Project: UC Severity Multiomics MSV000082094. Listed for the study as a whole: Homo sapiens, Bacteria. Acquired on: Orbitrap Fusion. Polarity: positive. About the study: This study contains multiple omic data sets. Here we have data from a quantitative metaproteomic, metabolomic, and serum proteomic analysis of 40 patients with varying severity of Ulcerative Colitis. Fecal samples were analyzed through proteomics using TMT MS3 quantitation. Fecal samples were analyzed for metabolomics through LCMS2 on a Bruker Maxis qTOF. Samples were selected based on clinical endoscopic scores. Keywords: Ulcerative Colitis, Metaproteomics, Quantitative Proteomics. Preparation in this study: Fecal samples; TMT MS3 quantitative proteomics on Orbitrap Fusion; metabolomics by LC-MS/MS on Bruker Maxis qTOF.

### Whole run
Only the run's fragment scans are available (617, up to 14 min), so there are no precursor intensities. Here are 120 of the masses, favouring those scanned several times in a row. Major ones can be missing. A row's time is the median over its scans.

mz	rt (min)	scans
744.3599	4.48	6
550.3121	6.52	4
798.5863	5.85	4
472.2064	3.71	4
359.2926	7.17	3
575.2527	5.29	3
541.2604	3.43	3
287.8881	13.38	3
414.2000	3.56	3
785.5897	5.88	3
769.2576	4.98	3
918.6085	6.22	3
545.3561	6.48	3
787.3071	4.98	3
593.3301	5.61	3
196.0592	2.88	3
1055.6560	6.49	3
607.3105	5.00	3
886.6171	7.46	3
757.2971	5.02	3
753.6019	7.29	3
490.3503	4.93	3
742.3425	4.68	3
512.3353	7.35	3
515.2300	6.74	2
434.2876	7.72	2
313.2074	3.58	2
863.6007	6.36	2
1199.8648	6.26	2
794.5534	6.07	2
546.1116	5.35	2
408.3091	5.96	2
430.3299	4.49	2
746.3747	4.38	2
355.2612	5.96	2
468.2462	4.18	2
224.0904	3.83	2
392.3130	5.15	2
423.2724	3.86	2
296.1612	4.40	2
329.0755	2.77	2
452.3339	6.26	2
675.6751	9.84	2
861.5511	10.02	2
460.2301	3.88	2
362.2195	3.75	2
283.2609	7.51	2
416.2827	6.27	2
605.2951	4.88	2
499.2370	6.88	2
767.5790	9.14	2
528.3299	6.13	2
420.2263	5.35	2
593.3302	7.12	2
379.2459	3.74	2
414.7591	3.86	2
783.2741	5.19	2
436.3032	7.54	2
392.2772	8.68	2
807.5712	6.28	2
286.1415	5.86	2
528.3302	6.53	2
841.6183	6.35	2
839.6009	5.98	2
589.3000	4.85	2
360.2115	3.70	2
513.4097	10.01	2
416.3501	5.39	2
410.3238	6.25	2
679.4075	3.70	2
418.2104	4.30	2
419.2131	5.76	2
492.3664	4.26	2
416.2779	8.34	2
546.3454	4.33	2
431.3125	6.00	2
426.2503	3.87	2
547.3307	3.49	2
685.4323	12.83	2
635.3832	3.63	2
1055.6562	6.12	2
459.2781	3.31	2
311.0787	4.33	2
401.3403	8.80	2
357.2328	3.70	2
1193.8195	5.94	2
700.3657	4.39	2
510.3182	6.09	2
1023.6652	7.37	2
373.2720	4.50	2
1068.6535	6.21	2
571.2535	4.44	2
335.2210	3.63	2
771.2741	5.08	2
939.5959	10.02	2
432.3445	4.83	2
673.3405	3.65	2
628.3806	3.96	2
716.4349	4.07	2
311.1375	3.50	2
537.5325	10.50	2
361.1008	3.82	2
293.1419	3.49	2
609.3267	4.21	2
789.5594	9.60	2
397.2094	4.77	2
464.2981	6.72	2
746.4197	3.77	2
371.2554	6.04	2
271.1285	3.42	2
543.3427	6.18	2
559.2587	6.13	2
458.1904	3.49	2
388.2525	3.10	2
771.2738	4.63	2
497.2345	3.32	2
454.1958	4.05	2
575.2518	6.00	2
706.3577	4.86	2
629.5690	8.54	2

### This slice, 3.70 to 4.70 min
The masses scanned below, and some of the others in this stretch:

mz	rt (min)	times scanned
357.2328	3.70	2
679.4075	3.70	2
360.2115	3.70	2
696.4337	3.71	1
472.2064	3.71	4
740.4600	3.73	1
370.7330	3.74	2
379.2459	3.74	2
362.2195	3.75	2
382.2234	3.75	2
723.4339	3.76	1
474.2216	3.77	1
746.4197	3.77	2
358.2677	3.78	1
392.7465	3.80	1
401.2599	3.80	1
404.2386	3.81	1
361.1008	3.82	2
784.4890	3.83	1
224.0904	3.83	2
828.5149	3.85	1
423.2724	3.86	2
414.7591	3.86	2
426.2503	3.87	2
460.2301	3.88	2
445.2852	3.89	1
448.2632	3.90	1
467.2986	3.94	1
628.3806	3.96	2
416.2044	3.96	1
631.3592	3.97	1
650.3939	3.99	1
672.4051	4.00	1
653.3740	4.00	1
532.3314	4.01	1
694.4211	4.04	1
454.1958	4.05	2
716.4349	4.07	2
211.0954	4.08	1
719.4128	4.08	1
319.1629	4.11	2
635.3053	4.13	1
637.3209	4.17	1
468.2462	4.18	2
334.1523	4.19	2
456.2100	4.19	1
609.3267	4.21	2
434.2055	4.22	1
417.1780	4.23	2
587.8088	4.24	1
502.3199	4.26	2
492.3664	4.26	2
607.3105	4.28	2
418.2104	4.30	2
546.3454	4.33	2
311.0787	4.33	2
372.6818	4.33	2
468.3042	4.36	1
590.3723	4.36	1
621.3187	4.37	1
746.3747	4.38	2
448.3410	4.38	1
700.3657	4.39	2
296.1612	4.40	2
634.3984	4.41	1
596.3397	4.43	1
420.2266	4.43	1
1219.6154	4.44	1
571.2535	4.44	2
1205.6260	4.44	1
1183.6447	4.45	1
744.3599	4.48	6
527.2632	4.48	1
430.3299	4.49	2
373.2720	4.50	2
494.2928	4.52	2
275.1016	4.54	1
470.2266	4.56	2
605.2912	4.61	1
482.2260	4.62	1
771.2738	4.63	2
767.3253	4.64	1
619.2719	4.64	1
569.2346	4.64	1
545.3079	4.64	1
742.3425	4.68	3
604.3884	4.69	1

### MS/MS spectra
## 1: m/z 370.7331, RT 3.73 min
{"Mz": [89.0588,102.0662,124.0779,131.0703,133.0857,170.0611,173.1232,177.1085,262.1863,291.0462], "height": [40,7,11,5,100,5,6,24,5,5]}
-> Small ions: 131.0703 C6H11O3+, 89.0588 C4H9O2+. Formula: undetermined. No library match.

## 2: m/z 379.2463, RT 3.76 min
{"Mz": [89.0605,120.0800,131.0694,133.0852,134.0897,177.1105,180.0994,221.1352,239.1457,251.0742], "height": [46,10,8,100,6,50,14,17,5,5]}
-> Ion formula probably C22H35O5+.
Peak formulas, by exact mass: 131.0694 = C6H11O3+

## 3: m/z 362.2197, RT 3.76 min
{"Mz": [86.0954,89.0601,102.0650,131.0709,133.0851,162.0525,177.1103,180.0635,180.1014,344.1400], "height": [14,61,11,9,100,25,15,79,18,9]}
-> Small ions: 102.0650 C3H8N3O+, 89.0601 C4H9O2+, 86.0954 C5H12N+. Formula: undetermined. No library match.

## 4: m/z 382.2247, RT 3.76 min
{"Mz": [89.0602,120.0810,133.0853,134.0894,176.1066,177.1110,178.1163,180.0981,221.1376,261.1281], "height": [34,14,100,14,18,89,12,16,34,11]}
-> Small ions: 120.0810 C8H10N+, 89.0602 C4H9O2+. Formula: undetermined. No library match.

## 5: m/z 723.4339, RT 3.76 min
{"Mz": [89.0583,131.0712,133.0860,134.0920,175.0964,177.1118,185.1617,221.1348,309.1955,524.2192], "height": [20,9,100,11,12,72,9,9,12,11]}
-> [M+H]+ of C32H66O17: HO-PEG16-OH, OCCOCCOCCOCCOCCOCCOCCOCCOCCOCCOCCOCCOCCOCCOCCOCCO. Likely class: Organooxygen compounds.
Ranked candidates for C32H66O17 [M+H]+: 98% HO-PEG16-OH, OCCOCCOCCOCCOCCOCCOCCOCCOCCOCCOCCOCCOCCOCCOCCOCCO; 2% other
Peak formulas, by exact mass: 89.0583 = C4H9O2+; 133.0860 = C6H13O3+; 175.0964 = C8H15O4+; 177.1118 = C8H17O4+

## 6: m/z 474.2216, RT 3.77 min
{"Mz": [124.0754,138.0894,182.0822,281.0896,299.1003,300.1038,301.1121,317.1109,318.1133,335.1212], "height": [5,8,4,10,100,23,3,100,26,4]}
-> Ion formula C24H32N3O7+; adduct and structure open.
Peak formulas, by exact mass: 124.0754 = C7H10NO+; 138.0894 = C8H12NO+; 281.0896 = C16H13N2O3+; 299.1003 = C16H15N2O4+; 317.1109 = C16H17N2O5+

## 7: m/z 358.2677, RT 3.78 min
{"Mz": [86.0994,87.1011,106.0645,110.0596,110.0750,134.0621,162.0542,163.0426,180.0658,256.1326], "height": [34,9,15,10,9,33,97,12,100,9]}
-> Small ions: 106.0645 C7H8N+. Formula: undetermined. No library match.

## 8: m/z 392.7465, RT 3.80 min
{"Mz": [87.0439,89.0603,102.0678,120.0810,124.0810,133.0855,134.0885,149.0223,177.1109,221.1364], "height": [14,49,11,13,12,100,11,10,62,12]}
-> Small ions: 120.0810 C8H10N+, 89.0603 C4H9O2+, 87.0439 C4H7O2+. Formula: undetermined. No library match.

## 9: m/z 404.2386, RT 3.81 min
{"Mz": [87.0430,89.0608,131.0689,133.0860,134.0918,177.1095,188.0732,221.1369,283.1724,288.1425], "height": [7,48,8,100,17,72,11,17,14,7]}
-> Small ions: 133.0860 C6H13O3+, 87.0430 C4H7O2+. Formula: undetermined. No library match.

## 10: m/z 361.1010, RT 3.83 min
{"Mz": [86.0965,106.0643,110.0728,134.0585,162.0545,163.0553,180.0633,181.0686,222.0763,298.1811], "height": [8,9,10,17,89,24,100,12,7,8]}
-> Likely formula C17H16N2O7 ([M+H]+, ion C17H17N2O7+).
Peak formulas, by exact mass: 106.0643 = C7H8N+; 134.0585 = C8H8NO+; 162.0545 = C9H8NO2+; 180.0633 = C9H10NO3+; 222.0763 = C11H12NO4+

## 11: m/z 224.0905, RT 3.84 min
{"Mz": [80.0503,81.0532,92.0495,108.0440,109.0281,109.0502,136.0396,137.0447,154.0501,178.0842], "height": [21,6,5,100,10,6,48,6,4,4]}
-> Likely formula C11H13NO4 ([M+H]+, ion C11H14NO4+).
Ranked candidates for C11H13NO4 [M+H]+: 48% 5-(butanoylamino)-2-hydroxybenzoic acid, CCCC(=O)Nc1ccc(O)c(C(=O)O)c1; 6% 2-hydroxy-5-(2-methylpropanoylamino)benzoic acid, CC(C)C(=O)Nc1ccc(O)c(C(=O)O)c1; 46% other
Peak formulas, by exact mass: 80.0503 = C5H6N+; 92.0495 = C6H6N+; 108.0440 = C6H6NO+; 109.0281 = C6H5O2+; 136.0396 = C7H6NO2+; 154.0501 = C7H8NO3+; 178.0842 = C10H12NO2+

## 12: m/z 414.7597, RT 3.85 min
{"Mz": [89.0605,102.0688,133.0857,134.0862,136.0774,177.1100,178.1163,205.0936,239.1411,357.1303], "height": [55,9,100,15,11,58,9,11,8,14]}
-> Small ions: 89.0605 C4H9O2+. Formula: undetermined. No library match.

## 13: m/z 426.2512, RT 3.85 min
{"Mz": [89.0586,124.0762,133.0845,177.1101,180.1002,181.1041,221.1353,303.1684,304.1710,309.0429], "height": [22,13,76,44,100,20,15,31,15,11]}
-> Small ions: 124.0762 C7H10NO+, 89.0586 C4H9O2+. Formula: undetermined. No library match.

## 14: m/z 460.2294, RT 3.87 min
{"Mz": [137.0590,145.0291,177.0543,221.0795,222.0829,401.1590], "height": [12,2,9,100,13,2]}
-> Ion formula probably C25H34NO7+.
Ranked candidates for C25H34NO7 [M]+: 11% COc1cc(CC(CO)Oc2ccc(C=CC(=O)OCC[N+](C)(C)C)cc2OC)ccc1O (in silico); 89% other
Peak formulas, by exact mass: 137.0590 = C8H9O2+; 177.0543 = C10H9O3+; 221.0795 = C12H13O4+

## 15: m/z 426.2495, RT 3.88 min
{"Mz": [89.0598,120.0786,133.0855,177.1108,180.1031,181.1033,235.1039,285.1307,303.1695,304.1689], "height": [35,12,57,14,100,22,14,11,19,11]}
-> Small ions: 89.0598 C4H9O2+. Formula: undetermined. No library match.

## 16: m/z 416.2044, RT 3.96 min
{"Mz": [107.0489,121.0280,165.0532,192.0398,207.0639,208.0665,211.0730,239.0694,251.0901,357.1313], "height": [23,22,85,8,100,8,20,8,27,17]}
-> Ion formula probably C23H30NO6+.
Peak formulas, by exact mass: 107.0489 = C7H7O+; 121.0280 = C7H5O2+; 165.0532 = C9H9O3+; 207.0639 = C11H11O4+; 211.0730 = C14H11O2+; 239.0694 = C15H11O3+; 251.0901 = C13H15O5+; 357.1313 = C20H21O6+

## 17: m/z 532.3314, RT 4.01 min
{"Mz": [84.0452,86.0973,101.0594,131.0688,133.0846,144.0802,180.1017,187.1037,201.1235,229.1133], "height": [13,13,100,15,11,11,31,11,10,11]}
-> Small ions: 144.0802 C10H10N+, 84.0452 C4H6NO+. Formula: undetermined. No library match.

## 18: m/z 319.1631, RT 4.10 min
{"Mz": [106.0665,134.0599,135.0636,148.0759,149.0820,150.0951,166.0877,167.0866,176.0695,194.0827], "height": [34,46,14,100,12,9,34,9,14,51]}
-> Likely formula C17H22N2O4 ([M+H]+, ion C17H23N2O4+).
Peak formulas, by exact mass: 134.0599 = C8H8NO+; 148.0759 = C9H10NO+; 176.0695 = C10H10NO2+

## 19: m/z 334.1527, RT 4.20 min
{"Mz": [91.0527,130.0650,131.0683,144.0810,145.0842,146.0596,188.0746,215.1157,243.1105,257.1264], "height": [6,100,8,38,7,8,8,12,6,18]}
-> Likely formula C20H19N3O2 ([M+H]+, ion C20H20N3O2+). Likely class: Indoles and derivatives.
Peak formulas, by exact mass: 91.0527 = C7H7+; 130.0650 = C9H8N+; 144.0810 = C10H10N+; 146.0596 = C9H8NO+; 215.1157 = C13H15N2O+; 243.1105 = C14H15N2O2+; 257.1264 = C15H17N2O2+

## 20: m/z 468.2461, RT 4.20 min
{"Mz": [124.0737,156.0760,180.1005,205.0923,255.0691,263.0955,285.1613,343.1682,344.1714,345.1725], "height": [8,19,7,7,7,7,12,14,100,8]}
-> Ion formula C26H34N3O5+; adduct and structure open. Possibly formed in the source.
Peak formulas, by exact mass: 156.0760 = C6H10N3O2+; 180.1005 = C10H14NO2+; 285.1613 = C22H21+; 343.1682 = C24H23O2+; 344.1714 = C19H24N2O4+•

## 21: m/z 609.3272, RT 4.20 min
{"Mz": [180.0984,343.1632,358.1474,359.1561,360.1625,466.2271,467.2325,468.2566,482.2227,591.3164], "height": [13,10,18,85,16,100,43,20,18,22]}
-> Likely formula C33H44N4O7 ([M+H]+, ion C33H45N4O7+). Likely class: Tetrapyrroles and derivatives. A better scan would help confirm this.
Peak formulas, by exact mass: 343.1632 = C19H23N2O4+; 358.1474 = C14H22N4O7+•; 482.2227 = C26H32N3O6+; 591.3164 = C33H43N4O6+

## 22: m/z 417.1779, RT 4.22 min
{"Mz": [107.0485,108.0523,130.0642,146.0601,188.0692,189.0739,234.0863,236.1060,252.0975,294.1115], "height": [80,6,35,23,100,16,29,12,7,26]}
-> Likely formula C25H24N2O4 ([M+H]+, ion C25H25N2O4+).
Peak formulas, by exact mass: 107.0485 = C7H7O+; 130.0642 = C9H8N+; 146.0601 = C9H8NO+; 188.0692 = C11H10NO2+; 234.0863 = C13H14O4+•; 236.1060 = C16H14NO+; 294.1115 = C18H16NO3+

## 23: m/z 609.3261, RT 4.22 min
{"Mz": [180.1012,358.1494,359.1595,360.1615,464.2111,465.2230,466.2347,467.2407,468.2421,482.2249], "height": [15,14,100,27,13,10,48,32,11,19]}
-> Likely formula C33H44N4O7 ([M+H]+, ion C33H45N4O7+).
Peak formulas, by exact mass: 180.1012 = C10H14NO2+; 359.1595 = C19H23N2O5+; 465.2230 = C28H33O6+; 467.2407 = C28H35O6+; 482.2249 = C26H32N3O6+

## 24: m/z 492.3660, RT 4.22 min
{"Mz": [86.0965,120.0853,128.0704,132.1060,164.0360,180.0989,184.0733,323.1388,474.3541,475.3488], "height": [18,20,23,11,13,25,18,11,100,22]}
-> Ion formula probably C29H50NO5+.
Peak formulas, by exact mass: 86.0965 = C5H12N+; 128.0704 = C6H10NO2+; 474.3541 = C29H48NO4+

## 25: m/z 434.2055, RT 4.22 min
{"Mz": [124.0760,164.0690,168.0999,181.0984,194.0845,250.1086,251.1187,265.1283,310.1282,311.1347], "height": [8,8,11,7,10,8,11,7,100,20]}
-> Ion formula C25H28N3O4+; adduct and structure open. Another ion of the same compound would help confirm this.
Peak formulas, by exact mass: 124.0760 = C7H10NO+; 164.0690 = C9H10NO2+; 168.0999 = C9H14NO2+; 310.1282 = C18H18N2O3+•

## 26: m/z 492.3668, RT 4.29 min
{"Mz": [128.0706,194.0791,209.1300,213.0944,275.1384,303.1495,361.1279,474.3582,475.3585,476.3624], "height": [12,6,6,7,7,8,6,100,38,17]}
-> Ion formula probably C29H50NO5+.
Peak formulas, by exact mass: 128.0706 = C6H10NO2+; 194.0791 = C10H12NO3+; 209.1300 = C16H17+; 474.3582 = C29H48NO4+

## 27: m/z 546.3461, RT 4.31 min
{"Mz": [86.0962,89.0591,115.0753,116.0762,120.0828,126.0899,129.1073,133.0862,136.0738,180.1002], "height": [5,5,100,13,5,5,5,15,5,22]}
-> Ion formula probably C24H52NO12+.
Peak formulas, by exact mass: 86.0962 = C5H12N+; 89.0591 = C4H9O2+; 115.0753 = C6H11O2+; 126.0899 = C7H12NO+; 133.0862 = C6H13O3+; 136.0738 = C8H10NO+; 180.1002 = C10H14NO2+

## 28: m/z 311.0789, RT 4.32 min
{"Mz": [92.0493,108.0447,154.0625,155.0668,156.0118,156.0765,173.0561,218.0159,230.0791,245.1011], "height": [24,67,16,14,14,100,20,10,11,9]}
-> Likely Sulfadimethoxine, COc1cc(NS(=O)(=O)c2ccc(N)cc2)nc(OC)n1 (C12H14N4O4S, [M+H]+). Likely class: Benzene and substituted derivatives.
Ranked candidates for C12H14N4O4S [M+H]+: 75% Sulfadimethoxine, COc1cc(NS(=O)(=O)c2ccc(N)cc2)nc(OC)n1; 9% sulphamoprine, COc1cc(OC)nc(NS(=O)(=O)c2ccc(N)cc2)n1; 5% Sulfadoxine, COc1ncnc(NS(=O)(=O)c2ccc(N)cc2)c1OC; 11% other
Peak formulas, by exact mass: 92.0493 = C6H6N+; 108.0447 = C6H6NO+; 156.0118 = C6H6NO2S+; 156.0765 = C6H10N3O2+; 173.0561 = C6H9N2O4+; 230.0791 = C11H10N4O2+•; 245.1011 = C12H13N4O2+

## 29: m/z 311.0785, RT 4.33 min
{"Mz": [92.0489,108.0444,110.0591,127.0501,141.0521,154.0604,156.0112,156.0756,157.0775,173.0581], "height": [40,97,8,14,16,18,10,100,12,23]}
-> Level 3: C12H14N4O4S | [M+H]+ | Sulfadimethoxine or isomer | COc1cc(NS(=O)(=O)c2ccc(N)cc2)nc(OC)n1 Alternative with the same formula: Sulfadoxine (COc1ncnc(NS(=O)(=O)c2ccc(N)cc2)c1OC). (Benzene and substituted derivatives).
Peak formulas, by exact mass: 92.0489 = C6H6N+; 108.0444 = C6H6NO+; 110.0591 = C6H8NO+; 127.0501 = C5H7N2O2+; 141.0521 = C5H7N3O2+•; 154.0604 = C6H8N3O2+; 156.0112 = C6H6NO2S+; 156.0756 = C6H10N3O2+

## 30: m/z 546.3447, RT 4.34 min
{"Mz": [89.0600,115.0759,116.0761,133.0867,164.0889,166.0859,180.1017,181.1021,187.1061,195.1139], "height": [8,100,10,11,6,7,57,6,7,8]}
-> Ion formula probably C24H52NO12+.
Peak formulas, by exact mass: 89.0600 = C4H9O2+; 115.0759 = C6H11O2+; 133.0867 = C9H11N+•; 166.0859 = C9H12NO2+; 180.1017 = C10H14NO2+

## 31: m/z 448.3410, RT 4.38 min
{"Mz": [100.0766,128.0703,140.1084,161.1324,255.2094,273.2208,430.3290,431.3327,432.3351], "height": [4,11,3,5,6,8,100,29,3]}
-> Ion formula C27H46NO4+; adduct and structure open.
Peak formulas, by exact mass: 128.0703 = C6H10NO2+; 161.1324 = C12H17+; 255.2094 = C19H27+; 273.2208 = C19H29O+; 430.3290 = C27H44NO3+

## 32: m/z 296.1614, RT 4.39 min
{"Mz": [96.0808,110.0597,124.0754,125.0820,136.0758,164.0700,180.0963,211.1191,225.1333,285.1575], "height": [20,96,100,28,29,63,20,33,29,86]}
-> Small ions: 136.0758 C8H10NO+, 96.0808 C6H10N+. Formula: undetermined. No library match.

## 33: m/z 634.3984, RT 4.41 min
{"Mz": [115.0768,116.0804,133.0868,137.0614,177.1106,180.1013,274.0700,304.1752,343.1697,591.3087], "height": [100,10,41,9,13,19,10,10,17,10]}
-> Ion formula probably C28H60NO14+.
Ranked candidates: 14% NCCOCCOCCOCCOCCOCCOCCOCCOCCOCCOCCOCCOCCOCCO as [M+H]+; 3% C=COCCOCCOCCOCCOCCOCCOCCOCCOCCOCCOCCOCCOCCO as [M+NH4]+ (in silico); 83% other
Peak formulas, by exact mass: 133.0868 = C9H11N+•; 177.1106 = C8H17O4+; 180.1013 = C10H14NO2+; 274.0700 = C14H12NO5+; 304.1752 = C14H26NO6+; 343.1697 = C24H23O2+

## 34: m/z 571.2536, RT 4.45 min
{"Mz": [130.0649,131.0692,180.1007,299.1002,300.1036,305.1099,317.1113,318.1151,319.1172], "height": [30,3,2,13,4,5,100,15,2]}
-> Likely formula C32H34N4O6 ([M+H]+, ion C32H35N4O6+).
Peak formulas, by exact mass: 130.0649 = C9H8N+; 299.1002 = C16H15N2O4+; 305.1099 = C15H17N2O5+; 317.1113 = C16H17N2O5+

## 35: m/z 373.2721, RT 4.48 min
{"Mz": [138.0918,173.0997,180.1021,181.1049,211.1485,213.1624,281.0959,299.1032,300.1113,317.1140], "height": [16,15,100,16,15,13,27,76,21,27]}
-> Ion formula probably C24H37O3+. Some main peaks are unassigned, so the spectrum may be mixed.

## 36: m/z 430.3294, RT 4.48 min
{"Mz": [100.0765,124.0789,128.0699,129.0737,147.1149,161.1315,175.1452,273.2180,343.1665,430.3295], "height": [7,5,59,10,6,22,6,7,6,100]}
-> Ion formula C27H44NO3+; adduct and structure open.
Peak formulas, by exact mass: 128.0699 = C6H10NO2+; 147.1149 = C11H15+; 161.1315 = C12H17+; 273.2180 = C19H29O+; 430.3295 = precursor

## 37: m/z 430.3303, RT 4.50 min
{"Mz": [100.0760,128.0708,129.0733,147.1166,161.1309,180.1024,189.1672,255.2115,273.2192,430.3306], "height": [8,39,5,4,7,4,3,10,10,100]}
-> Likely formula C27H43NO3 ([M+H]+, ion C27H44NO3+).
Peak formulas, by exact mass: 100.0760 = C5H10NO+; 128.0708 = C6H10NO2+; 147.1166 = C11H15+; 161.1309 = C12H17+; 180.1024 = C10H14NO2+; 273.2192 = C19H29O+; 430.3306 = precursor

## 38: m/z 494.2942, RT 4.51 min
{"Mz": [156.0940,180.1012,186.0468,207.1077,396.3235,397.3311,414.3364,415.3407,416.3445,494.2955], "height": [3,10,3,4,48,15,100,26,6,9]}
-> Likely formula C27H43NO5S ([M+H]+, ion C27H44NO5S+).
Peak formulas, by exact mass: 180.1012 = C10H14NO2+; 396.3235 = C27H42NO+; 397.3311 = C27H43NO+•; 414.3364 = C27H44NO2+; 494.2955 = precursor

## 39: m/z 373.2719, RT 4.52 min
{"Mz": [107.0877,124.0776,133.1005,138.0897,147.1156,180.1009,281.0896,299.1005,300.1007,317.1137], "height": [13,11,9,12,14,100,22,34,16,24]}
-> Ion formula probably C24H37O3+. Some main peaks are unassigned, so the spectrum may be mixed.

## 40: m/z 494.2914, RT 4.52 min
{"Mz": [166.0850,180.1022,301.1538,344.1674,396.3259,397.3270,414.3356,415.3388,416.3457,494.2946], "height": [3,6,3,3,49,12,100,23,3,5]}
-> Likely formula C27H43NO5S ([M+H]+, ion C27H44NO5S+).
Peak formulas, by exact mass: 180.1022 = C10H14NO2+; 396.3259 = C27H42NO+; 414.3356 = C27H44NO2+; 494.2946 = precursor

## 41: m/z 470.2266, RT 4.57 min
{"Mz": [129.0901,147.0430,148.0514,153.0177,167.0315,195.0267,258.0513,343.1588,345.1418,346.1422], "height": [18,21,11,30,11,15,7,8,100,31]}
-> Candidate ion formulas, none certain: C25H32N3O6+ 0.13. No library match.

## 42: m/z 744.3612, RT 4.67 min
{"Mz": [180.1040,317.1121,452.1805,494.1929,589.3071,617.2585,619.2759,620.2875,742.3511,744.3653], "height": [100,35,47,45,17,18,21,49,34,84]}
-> Formula: undetermined. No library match.

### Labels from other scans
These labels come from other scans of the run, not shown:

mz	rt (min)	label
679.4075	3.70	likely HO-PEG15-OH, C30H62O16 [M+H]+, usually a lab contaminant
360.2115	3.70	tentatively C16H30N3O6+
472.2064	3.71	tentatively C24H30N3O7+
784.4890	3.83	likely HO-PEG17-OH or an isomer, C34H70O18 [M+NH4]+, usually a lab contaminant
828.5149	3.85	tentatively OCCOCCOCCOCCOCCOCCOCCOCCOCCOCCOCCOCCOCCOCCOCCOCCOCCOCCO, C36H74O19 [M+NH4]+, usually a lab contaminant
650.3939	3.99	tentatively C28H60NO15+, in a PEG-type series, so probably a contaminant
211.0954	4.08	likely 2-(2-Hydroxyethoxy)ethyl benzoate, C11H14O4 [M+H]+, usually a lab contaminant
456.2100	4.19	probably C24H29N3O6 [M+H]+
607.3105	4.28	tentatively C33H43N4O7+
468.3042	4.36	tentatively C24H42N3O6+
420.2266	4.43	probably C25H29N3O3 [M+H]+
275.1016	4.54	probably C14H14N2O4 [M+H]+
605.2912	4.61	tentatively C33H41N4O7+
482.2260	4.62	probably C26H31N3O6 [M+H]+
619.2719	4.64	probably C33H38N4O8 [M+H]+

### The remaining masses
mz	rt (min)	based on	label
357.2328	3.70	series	probably a PEG-type polymer or detergent, in a series with steps of C2H4O
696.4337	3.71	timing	probably [M+NH4]+ of the molecule that gives 679.4075 (likely HO-PEG15-OH), usually a lab contaminant
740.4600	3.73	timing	probably [M+NH4]+ of the molecule that gives 723.4339 (HO-PEG16-OH), usually a lab contaminant
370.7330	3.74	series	probably a PEG-type polymer or detergent, in a series with steps of C2H4O
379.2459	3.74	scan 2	tentatively C22H35O5+, in a PEG-type series, so probably a contaminant
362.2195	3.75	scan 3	unlabelled
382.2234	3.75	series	probably a PEG-type polymer or detergent, in a series with steps of C2H4O
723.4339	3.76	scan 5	HO-PEG16-OH, C32H66O17 [M+H]+, usually a lab contaminant
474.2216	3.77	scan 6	C24H32N3O7+
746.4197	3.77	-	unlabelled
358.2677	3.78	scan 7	unlabelled
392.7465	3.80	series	probably a PEG-type polymer or detergent, in a series with steps of C2H4O
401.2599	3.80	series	probably a PEG-type polymer or detergent, in a series with steps of C2H4O
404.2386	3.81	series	probably a PEG-type polymer or detergent, in a series with steps of C2H4O
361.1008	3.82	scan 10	probably C17H16N2O7 [M+H]+
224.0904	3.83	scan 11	probably C11H13NO4 [M+H]+
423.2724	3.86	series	probably a PEG-type polymer or detergent, in a series with steps of C2H4O
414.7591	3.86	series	probably a PEG-type polymer or detergent, in a series with steps of C2H4O
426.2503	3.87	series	probably a PEG-type polymer or detergent, in a series with steps of C2H4O
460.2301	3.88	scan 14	tentatively C25H34NO7+
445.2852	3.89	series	probably a PEG-type polymer or detergent, in a series with steps of C2H4O
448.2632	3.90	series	probably a PEG-type polymer or detergent, in a series with steps of C2H4O
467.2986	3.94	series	probably a PEG-type polymer or detergent, in a series with steps of C2H4O
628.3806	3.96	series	probably a PEG-type polymer or detergent, in a series with steps of C2H4O
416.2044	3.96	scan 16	tentatively C23H30NO6+
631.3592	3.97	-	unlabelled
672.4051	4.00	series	probably a PEG-type polymer or detergent, in a series with steps of C2H4O
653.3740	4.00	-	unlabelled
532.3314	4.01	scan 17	unlabelled
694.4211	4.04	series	probably a PEG-type polymer or detergent, in a series with steps of C2H4O
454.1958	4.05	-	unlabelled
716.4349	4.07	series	probably a PEG-type polymer or detergent, in a series with steps of C2H4O
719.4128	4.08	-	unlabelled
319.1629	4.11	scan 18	probably C17H22N2O4 [M+H]+
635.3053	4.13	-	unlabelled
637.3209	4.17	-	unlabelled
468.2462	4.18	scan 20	probably C26H34N3O5+
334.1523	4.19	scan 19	probably C20H19N3O2 [M+H]+
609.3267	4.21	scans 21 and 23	probably C33H44N4O7 [M+H]+
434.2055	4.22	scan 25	probably C25H28N3O4+
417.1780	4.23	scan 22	probably C25H24N2O4 [M+H]+
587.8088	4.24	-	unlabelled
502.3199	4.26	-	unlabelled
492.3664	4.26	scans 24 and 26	tentatively C29H50NO5+
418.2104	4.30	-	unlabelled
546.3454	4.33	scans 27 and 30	tentatively C24H52NO12+
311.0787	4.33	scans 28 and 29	likely Sulfadimethoxine, C12H14N4O4S [M+H]+, often an added standard
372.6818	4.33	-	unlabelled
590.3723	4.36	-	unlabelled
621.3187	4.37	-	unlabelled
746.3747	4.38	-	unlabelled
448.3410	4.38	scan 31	C27H46NO4+
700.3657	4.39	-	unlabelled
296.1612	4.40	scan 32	unlabelled
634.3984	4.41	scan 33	tentatively C28H60NO14+
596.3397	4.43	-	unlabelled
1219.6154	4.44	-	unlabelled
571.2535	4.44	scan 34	probably C32H34N4O6 [M+H]+
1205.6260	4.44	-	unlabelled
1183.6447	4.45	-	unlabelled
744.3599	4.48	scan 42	unlabelled
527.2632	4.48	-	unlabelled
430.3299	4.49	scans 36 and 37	probably C27H43NO3 [M+H]+
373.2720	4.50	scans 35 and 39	tentatively C24H37O3+ (the spectrum may be mixed)
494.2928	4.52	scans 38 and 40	probably C27H43NO5S [M+H]+
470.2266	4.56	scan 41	unlabelled
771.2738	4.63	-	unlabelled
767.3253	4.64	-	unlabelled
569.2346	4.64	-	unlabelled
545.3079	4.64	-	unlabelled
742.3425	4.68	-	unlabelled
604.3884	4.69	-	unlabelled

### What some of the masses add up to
- At 3.70 min, 2 masses probably come from one molecule, likely HO-PEG15-OH (C30H62O16), usually a lab contaminant: 679.4075 [M+H]+ and 696.4337 [M+NH4]+.
- At 3.76 min, 2 masses probably come from one molecule, HO-PEG16-OH (C32H66O17), usually a lab contaminant: 723.4339 [M+H]+ and 740.4600 [M+NH4]+.